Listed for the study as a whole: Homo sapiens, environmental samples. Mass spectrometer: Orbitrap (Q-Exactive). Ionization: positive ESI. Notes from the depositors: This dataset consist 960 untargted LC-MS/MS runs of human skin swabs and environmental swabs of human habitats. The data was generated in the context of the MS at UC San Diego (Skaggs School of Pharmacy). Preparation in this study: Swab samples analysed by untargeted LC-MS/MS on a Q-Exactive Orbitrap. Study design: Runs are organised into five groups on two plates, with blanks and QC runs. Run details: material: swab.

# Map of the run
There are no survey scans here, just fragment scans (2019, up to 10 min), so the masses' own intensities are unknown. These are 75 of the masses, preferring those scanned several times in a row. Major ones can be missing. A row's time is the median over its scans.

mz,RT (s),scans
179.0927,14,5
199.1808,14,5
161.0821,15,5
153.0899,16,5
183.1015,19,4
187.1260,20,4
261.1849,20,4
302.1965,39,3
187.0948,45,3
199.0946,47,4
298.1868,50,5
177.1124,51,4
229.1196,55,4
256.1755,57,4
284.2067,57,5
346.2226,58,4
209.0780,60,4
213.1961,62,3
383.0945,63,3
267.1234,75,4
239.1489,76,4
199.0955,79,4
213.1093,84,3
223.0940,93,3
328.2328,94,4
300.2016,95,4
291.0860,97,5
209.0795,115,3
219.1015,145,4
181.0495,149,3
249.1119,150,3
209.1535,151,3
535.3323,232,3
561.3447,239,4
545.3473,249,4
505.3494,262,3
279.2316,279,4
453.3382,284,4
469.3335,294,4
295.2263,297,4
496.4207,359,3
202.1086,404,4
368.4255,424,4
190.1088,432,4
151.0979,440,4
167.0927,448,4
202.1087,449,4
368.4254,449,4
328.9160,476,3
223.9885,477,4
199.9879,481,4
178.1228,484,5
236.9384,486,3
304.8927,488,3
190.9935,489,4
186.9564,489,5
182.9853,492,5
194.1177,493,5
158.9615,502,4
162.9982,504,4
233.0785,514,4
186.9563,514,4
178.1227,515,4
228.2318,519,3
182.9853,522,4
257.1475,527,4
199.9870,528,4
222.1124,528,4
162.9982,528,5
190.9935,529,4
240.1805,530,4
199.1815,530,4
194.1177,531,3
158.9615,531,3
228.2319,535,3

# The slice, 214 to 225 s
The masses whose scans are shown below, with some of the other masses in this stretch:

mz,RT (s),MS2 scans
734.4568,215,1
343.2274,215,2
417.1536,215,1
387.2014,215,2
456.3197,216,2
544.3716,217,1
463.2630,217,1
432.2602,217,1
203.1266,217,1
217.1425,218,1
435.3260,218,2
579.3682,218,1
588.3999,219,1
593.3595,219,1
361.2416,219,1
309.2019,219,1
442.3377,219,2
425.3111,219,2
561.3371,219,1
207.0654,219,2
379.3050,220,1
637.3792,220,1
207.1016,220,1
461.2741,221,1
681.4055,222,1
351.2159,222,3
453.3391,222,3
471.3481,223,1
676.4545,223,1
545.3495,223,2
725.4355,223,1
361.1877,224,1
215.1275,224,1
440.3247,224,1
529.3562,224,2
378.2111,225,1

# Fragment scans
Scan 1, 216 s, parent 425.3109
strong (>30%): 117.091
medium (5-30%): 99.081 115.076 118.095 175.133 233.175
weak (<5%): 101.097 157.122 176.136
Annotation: Tentatively PPG (7), CC(O)COC(C)COC(C)COC(C)COC(C)COC(C)COC(C)CO (C21H44O8, [M+H]+).
Annotated peaks: 233.175 = C12H25O4+; 175.133 = C9H19O3+; 117.091 = C6H13O2+; 115.076 = C6H11O2+; 99.081 = C6H11O+
Ranked candidates for C21H44O8 [M+H]+: PPG (7), CC(O)COC(C)COC(C)COC(C)COC(C)COC(C)COC(C)CO: 0.69; CC(O)COCC(C)OCC(C)OCC(C)OCC(C)OCC(C)OCC(C)O: 0.07; OCCCOCCCOCCCOCCCOCCCOCCCOCCCO: 0.06; other: 0.18

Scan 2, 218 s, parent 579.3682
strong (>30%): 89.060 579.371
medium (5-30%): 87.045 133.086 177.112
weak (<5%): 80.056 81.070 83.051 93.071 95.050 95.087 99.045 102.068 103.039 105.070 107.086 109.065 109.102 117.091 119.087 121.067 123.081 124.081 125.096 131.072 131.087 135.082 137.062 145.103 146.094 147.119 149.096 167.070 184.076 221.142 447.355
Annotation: Small ions: 125.096 C8H13O+, 123.081 C8H11O+, 117.091 C6H13O2+, 109.102 C8H13+, 109.065 C7H9O+, 107.086 C8H11+, 105.070 C8H9+, 103.039 C4H7O3+, 99.045 C5H7O2+, 95.050 C6H7O+, 89.060 C4H9O2+, 87.045 C4H7O2+, 81.070 C6H9+. Possible markers: 89.060 (polyethylene glycol unit).

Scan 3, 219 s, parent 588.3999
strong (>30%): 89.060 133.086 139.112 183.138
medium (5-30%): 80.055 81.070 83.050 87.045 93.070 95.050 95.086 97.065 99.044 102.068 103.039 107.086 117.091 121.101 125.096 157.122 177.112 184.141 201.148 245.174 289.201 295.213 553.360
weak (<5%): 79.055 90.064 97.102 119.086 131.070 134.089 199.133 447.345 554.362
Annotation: Small ions: 139.112 C9H15O+, 125.096 C8H13O+, 121.101 C9H13+, 117.091 C6H13O2+, 107.086 C8H11+, 103.039 C4H7O3+, 99.044 C5H7O2+, 97.065 C6H9O+, 95.086 C7H11+, 95.050 C6H7O+, 93.070 C7H9+, 89.060 C4H9O2+, 87.045 C4H7O2+, 83.050 C5H7O+, 81.070 C6H9+. Possible markers: 89.060 (polyethylene glycol unit). Candidate ion formulas, none certain: C29H60NNaO7P+, score 0.42.

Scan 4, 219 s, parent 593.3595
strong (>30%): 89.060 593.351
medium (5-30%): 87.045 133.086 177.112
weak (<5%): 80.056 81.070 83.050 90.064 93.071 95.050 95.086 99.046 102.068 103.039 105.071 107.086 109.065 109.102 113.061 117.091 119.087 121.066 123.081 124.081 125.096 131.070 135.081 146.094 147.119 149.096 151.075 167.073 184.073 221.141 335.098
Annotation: Small ions: 149.096 C10H13O+, 135.081 C9H11O+, 131.070 C6H11O3+, 125.096 C8H13O+, 123.081 C8H11O+, 117.091 C6H13O2+, 109.102 C8H13+, 109.065 C7H9O+, 107.086 C8H11+, 103.039 C4H7O3+, 95.086 C7H11+, 95.050 C6H7O+, 93.071 C7H9+, 89.060 C4H9O2+, 87.045 C4H7O2+, 83.050 C5H7O+, 81.070 C6H9+. Possible markers: 89.060 (polyethylene glycol unit).

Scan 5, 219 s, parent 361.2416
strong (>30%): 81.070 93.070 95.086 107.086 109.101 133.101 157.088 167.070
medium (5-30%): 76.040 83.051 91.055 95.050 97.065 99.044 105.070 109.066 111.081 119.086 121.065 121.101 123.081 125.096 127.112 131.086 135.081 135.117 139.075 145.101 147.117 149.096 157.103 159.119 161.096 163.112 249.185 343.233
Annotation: Losses from the precursor: H2O to 343.233. Small ions: 149.096 C10H13O+, 147.117 C11H15+, 145.101 C11H13+, 135.117 C10H15+, 135.081 C9H11O+, 131.086 C10H11+, 127.112 C8H15O+, 125.096 C8H13O+, 123.081 C8H11O+, 121.101 C9H13+, 121.065 C8H9O+, 119.086 C9H11+, 111.081 C7H11O+, 109.101 C8H13+, 107.086 C8H11+, 105.070 C8H9+, 99.044 C5H7O2+, 97.065 C6H9O+, 95.086 C7H11+, 95.050 C6H7O+, 93.070 C7H9+, 91.055 C7H7+, 81.070 C6H9+, 76.040 C2H6NO2+.

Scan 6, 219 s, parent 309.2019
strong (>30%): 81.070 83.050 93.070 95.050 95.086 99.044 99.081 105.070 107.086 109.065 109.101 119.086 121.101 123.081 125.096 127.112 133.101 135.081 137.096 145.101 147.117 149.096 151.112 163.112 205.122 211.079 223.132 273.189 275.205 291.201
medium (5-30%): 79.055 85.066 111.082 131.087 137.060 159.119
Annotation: Small ions: 127.112 C8H15O+, 125.096 C8H13O+, 109.101 C8H13+, 109.065 C7H9O+, 107.086 C8H11+, 105.070 C8H9+, 99.081 C6H11O+, 99.044 C5H7O2+, 95.086 C7H11+, 95.050 C6H7O+, 93.070 C7H9+, 83.050 C5H7O+, 81.070 C6H9+, 79.055 C6H7+.

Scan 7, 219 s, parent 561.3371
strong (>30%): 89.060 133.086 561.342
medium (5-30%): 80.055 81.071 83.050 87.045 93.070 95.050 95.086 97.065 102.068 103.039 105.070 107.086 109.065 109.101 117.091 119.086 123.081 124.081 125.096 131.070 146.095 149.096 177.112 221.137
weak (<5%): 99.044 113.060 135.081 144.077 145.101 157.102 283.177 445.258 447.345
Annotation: Small ions: 149.096 C10H13O+, 131.070 C6H11O3+, 125.096 C8H13O+, 123.081 C8H11O+, 119.086 C9H11+, 117.091 C6H13O2+, 109.101 C8H13+, 109.065 C7H9O+, 107.086 C8H11+, 105.070 C8H9+, 103.039 C4H7O3+, 97.065 C6H9O+, 95.086 C7H11+, 95.050 C6H7O+, 93.070 C7H9+, 89.060 C4H9O2+, 87.045 C4H7O2+, 83.050 C5H7O+, 81.071 C6H9+. Possible markers: 89.060 (polyethylene glycol unit). Candidate ion formulas, none certain: C27H49N2O10+, score 0.18.

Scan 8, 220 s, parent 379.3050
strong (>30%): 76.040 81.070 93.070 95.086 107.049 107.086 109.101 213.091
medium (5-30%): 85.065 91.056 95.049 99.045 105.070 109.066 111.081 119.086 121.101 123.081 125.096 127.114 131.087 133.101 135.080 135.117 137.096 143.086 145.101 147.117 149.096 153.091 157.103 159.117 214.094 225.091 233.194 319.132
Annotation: Ion formula probably C20H43O6+. This spectrum alone may not be enough to confirm it.
Annotated peaks: 159.117 = C12H15+; 153.091 = C9H13O2+; 149.096 = C10H13O+; 147.117 = C11H15+; 145.101 = C11H13+; 143.086 = C11H11+; 137.096 = C9H13O+; 135.117 = C10H15+; 135.080 = C9H11O+; 125.096 = C8H13O+; 123.081 = C8H11O+; 121.101 = C9H13+; 119.086 = C9H11+; 111.081 = C7H11O+; 109.101 = C8H13+; 107.086 = C8H11+; 107.049 = C7H7O+; 105.070 = C8H9+; 99.045 = C5H7O2+; 95.086 = C7H11+; 95.049 = C6H7O+; 93.070 = C7H9+; 85.065 = C5H9O+; 81.070 = C6H9+
Ranked candidates for C20H42O6 [M+H]+: 2-[2-[2-[2-(2-decoxyethoxy)ethoxy]ethoxy]ethoxy]ethanol, CCCCCCCCCCOCCOCCOCCOCCOCCO: 0.17; other: 0.83

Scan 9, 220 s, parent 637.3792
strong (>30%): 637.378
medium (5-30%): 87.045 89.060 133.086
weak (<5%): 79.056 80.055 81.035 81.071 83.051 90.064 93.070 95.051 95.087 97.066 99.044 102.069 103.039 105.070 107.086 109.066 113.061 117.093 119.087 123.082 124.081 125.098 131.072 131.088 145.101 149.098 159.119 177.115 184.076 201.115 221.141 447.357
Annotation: Ion C29H58NaO13+, likely [M+Na]+ of C29H58O13; structure open. Another ion of the same compound would help confirm this.
Annotated peaks: 637.378 = C29H58NaO13+ precursor; 145.101 = C11H13+; 107.086 = C8H11+; 105.070 = C8H9+; 103.039 = C4H7O3+; 99.044 = C5H7O2+; 93.070 = C7H9+; 89.060 = C4H9O2+; 87.045 = C4H7O2+

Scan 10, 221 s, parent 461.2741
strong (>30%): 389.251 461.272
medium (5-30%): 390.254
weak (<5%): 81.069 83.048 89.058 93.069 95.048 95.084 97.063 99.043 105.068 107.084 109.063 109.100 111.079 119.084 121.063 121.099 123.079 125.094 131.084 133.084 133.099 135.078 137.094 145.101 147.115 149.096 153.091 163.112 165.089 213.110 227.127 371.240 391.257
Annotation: Ion formula probably C21H42NaO9+. A better scan would help confirm this.
Annotated peaks: 461.272 = C21H42NaO9+ precursor; 389.251 = C18H38NaO7+ (loss of C3H4O2); 371.240 = C18H36NaO6+ (loss of C3H6O3); 227.127 = C10H20NaO4+; 153.091 = C9H13O2+; 149.096 = C10H13O+; 145.101 = C11H13+; 135.078 = C7H12NaO+; 125.094 = C6H14NaO+; 123.079 = C6H12NaO+; 109.063 = C5H10NaO+; 99.043 = C3H8NaO2+; 95.048 = C4H8NaO+
Ranked candidates for C21H42O9 [M+Na]+: CC(O)COC(C)COC(C)COC(C)COC(C)COC(C)COCCC(=O)O: 0.15; CC(O)COC(C)COC(C)COC(C)COC(C)COC(C)COC(C)C(=O)O (in silico): 0.07; other: 0.78

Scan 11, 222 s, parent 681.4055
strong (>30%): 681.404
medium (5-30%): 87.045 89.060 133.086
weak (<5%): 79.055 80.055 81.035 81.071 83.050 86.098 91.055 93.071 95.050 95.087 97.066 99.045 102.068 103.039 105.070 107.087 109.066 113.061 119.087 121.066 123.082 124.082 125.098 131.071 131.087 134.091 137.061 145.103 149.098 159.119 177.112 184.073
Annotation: Ion C31H62NaO14+, likely [M+Na]+ of C31H62O14; structure open. Another ion of the same compound would help confirm this.
Annotated peaks: 681.404 = C31H62NaO14+ precursor; 177.112 = C8H17O4+; 131.071 = C6H11O3+; 105.070 = C8H9+; 103.039 = C4H7O3+; 95.050 = C6H7O+; 91.055 = C7H7+; 89.060 = C4H9O2+; 87.045 = C4H7O2+; 79.055 = C6H7+

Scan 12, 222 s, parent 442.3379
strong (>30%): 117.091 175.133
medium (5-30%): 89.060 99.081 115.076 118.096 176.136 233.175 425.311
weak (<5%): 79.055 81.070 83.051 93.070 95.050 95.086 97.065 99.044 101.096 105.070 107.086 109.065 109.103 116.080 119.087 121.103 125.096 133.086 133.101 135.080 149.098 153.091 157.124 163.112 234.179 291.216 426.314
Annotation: Comes out with scan 1, and the two masses fit one molecule, C21H44O8, as [M+H]+ there and [M+NH4]+ here. [M+NH4]+ of C21H44O8, probably PPG (7), CC(O)COC(C)COC(C)COC(C)COC(C)COC(C)COC(C)CO.
Annotated peaks: 425.311 = C21H45O8+ (loss of NH3); 233.175 = C12H25O4+; 175.133 = C9H19O3+; 125.096 = C8H13O+; 117.091 = C6H13O2+; 115.076 = C6H11O2+; 107.086 = C8H11+; 101.096 = C6H13O+; 99.081 = C6H11O+; 99.044 = C5H7O2+; 97.065 = C6H9O+; 89.060 = C4H9O2+ (piece *COC(C)CO); 81.070 = C6H9+
Ranked candidates for C21H44O8 [M+NH4]+: PPG (7), CC(O)COC(C)COC(C)COC(C)COC(C)COC(C)COC(C)CO: 0.72; CC(O)COCC(C)OCC(C)OCC(C)OCC(C)OCC(C)OCC(C)O: 0.04; other: 0.24

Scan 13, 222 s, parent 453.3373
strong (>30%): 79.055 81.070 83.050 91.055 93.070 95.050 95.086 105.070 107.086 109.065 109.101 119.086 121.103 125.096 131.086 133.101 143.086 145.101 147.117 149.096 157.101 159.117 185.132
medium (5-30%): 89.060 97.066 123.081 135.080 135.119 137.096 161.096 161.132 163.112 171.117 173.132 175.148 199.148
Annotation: Ion C30H45O3+, likely [M+H]+ of C30H44O3; structure open. Class: Prenol lipids.
Annotated peaks: 199.148 = C15H19+; 185.132 = C14H17+; 175.148 = C13H19+; 173.132 = C13H17+; 171.117 = C13H15+; 163.112 = C11H15O+; 161.132 = C12H17+; 161.096 = C11H13O+; 159.117 = C12H15+; 157.101 = C12H13+; 149.096 = C10H13O+; 147.117 = C11H15+; 145.101 = C11H13+; 143.086 = C11H11+; 137.096 = C9H13O+; 135.080 = C9H11O+; 131.086 = C10H11+; 125.096 = C8H13O+; 123.081 = C8H11O+; 119.086 = C9H11+; 109.101 = C8H13+; 109.065 = C7H9O+; 107.086 = C8H11+; 105.070 = C8H9+; 95.086 = C7H11+; 95.050 = C6H7O+; 93.070 = C7H9+; 91.055 = C7H7+; 83.050 = C5H7O+; 81.070 = C6H9+; 79.055 = C6H7+

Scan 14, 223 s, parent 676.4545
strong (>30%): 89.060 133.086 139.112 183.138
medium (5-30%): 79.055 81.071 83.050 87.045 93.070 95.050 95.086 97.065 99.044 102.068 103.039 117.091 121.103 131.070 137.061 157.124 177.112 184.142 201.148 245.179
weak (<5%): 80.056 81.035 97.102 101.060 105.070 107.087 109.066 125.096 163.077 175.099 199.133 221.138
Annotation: Small ions: 139.112 C9H15O+, 131.070 C6H11O3+, 117.091 C6H13O2+, 103.039 C4H7O3+, 99.044 C5H7O2+, 97.065 C6H9O+, 95.086 C7H11+, 95.050 C6H7O+, 93.070 C7H9+, 89.060 C4H9O2+, 87.045 C4H7O2+, 81.071 C6H9+, 79.055 C6H7+. Possible markers: 89.060 (polyethylene glycol unit).

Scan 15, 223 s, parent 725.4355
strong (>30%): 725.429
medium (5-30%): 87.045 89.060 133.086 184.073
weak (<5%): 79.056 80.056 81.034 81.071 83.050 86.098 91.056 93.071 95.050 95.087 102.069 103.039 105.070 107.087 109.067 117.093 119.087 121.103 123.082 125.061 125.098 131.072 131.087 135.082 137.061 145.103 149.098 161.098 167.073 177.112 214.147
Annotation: Small ions: 105.070 C8H9+, 103.039 C4H7O3+, 95.050 C6H7O+, 93.071 C7H9+, 89.060 C4H9O2+, 87.045 C4H7O2+, 83.050 C5H7O+, 81.034 C5H5O+. Possible markers: 89.060 (polyethylene glycol unit).

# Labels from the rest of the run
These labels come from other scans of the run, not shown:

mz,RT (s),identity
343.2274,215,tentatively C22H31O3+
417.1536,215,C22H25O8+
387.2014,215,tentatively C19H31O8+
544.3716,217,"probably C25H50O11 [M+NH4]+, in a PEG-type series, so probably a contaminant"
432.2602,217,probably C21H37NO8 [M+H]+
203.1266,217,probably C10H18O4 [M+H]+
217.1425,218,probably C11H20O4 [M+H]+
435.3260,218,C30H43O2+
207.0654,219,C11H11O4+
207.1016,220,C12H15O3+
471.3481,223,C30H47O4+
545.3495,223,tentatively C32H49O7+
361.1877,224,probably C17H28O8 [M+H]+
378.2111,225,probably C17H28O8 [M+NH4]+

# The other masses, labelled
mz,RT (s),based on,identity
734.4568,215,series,"likely an ethoxylated polymer, one of a series with steps of C2H4O"
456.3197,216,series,"likely an ethoxylated polymer, one of a series with steps of C2H4O"
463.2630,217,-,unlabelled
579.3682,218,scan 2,unlabelled
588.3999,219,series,"likely an ethoxylated polymer, one of a series with steps of C2H4O"
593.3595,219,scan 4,unlabelled
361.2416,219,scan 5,unlabelled
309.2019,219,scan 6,unlabelled
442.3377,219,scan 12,"likely PPG (7), C21H44O8 [M+NH4]+, usually a lab contaminant"
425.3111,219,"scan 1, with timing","probably [M+H]+ of the molecule that gives 442.3377 (likely PPG (7)), usually a lab contaminant"
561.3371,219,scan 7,unlabelled
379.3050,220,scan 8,tentatively C20H43O6+
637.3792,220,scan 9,probably C29H58O13 [M+Na]+
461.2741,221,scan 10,tentatively C21H42NaO9+
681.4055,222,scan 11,probably C31H62O14 [M+Na]+
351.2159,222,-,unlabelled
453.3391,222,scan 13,probably C30H44O3 [M+H]+
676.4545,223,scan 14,unlabelled
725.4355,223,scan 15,unlabelled
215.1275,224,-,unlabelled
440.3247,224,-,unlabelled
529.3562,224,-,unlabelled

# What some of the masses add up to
- At 219 s, 2 masses probably come from one molecule, likely PPG (7) (C21H44O8), usually a lab contaminant: 442.3377 [M+NH4]+ and 425.3111 [M+H]+.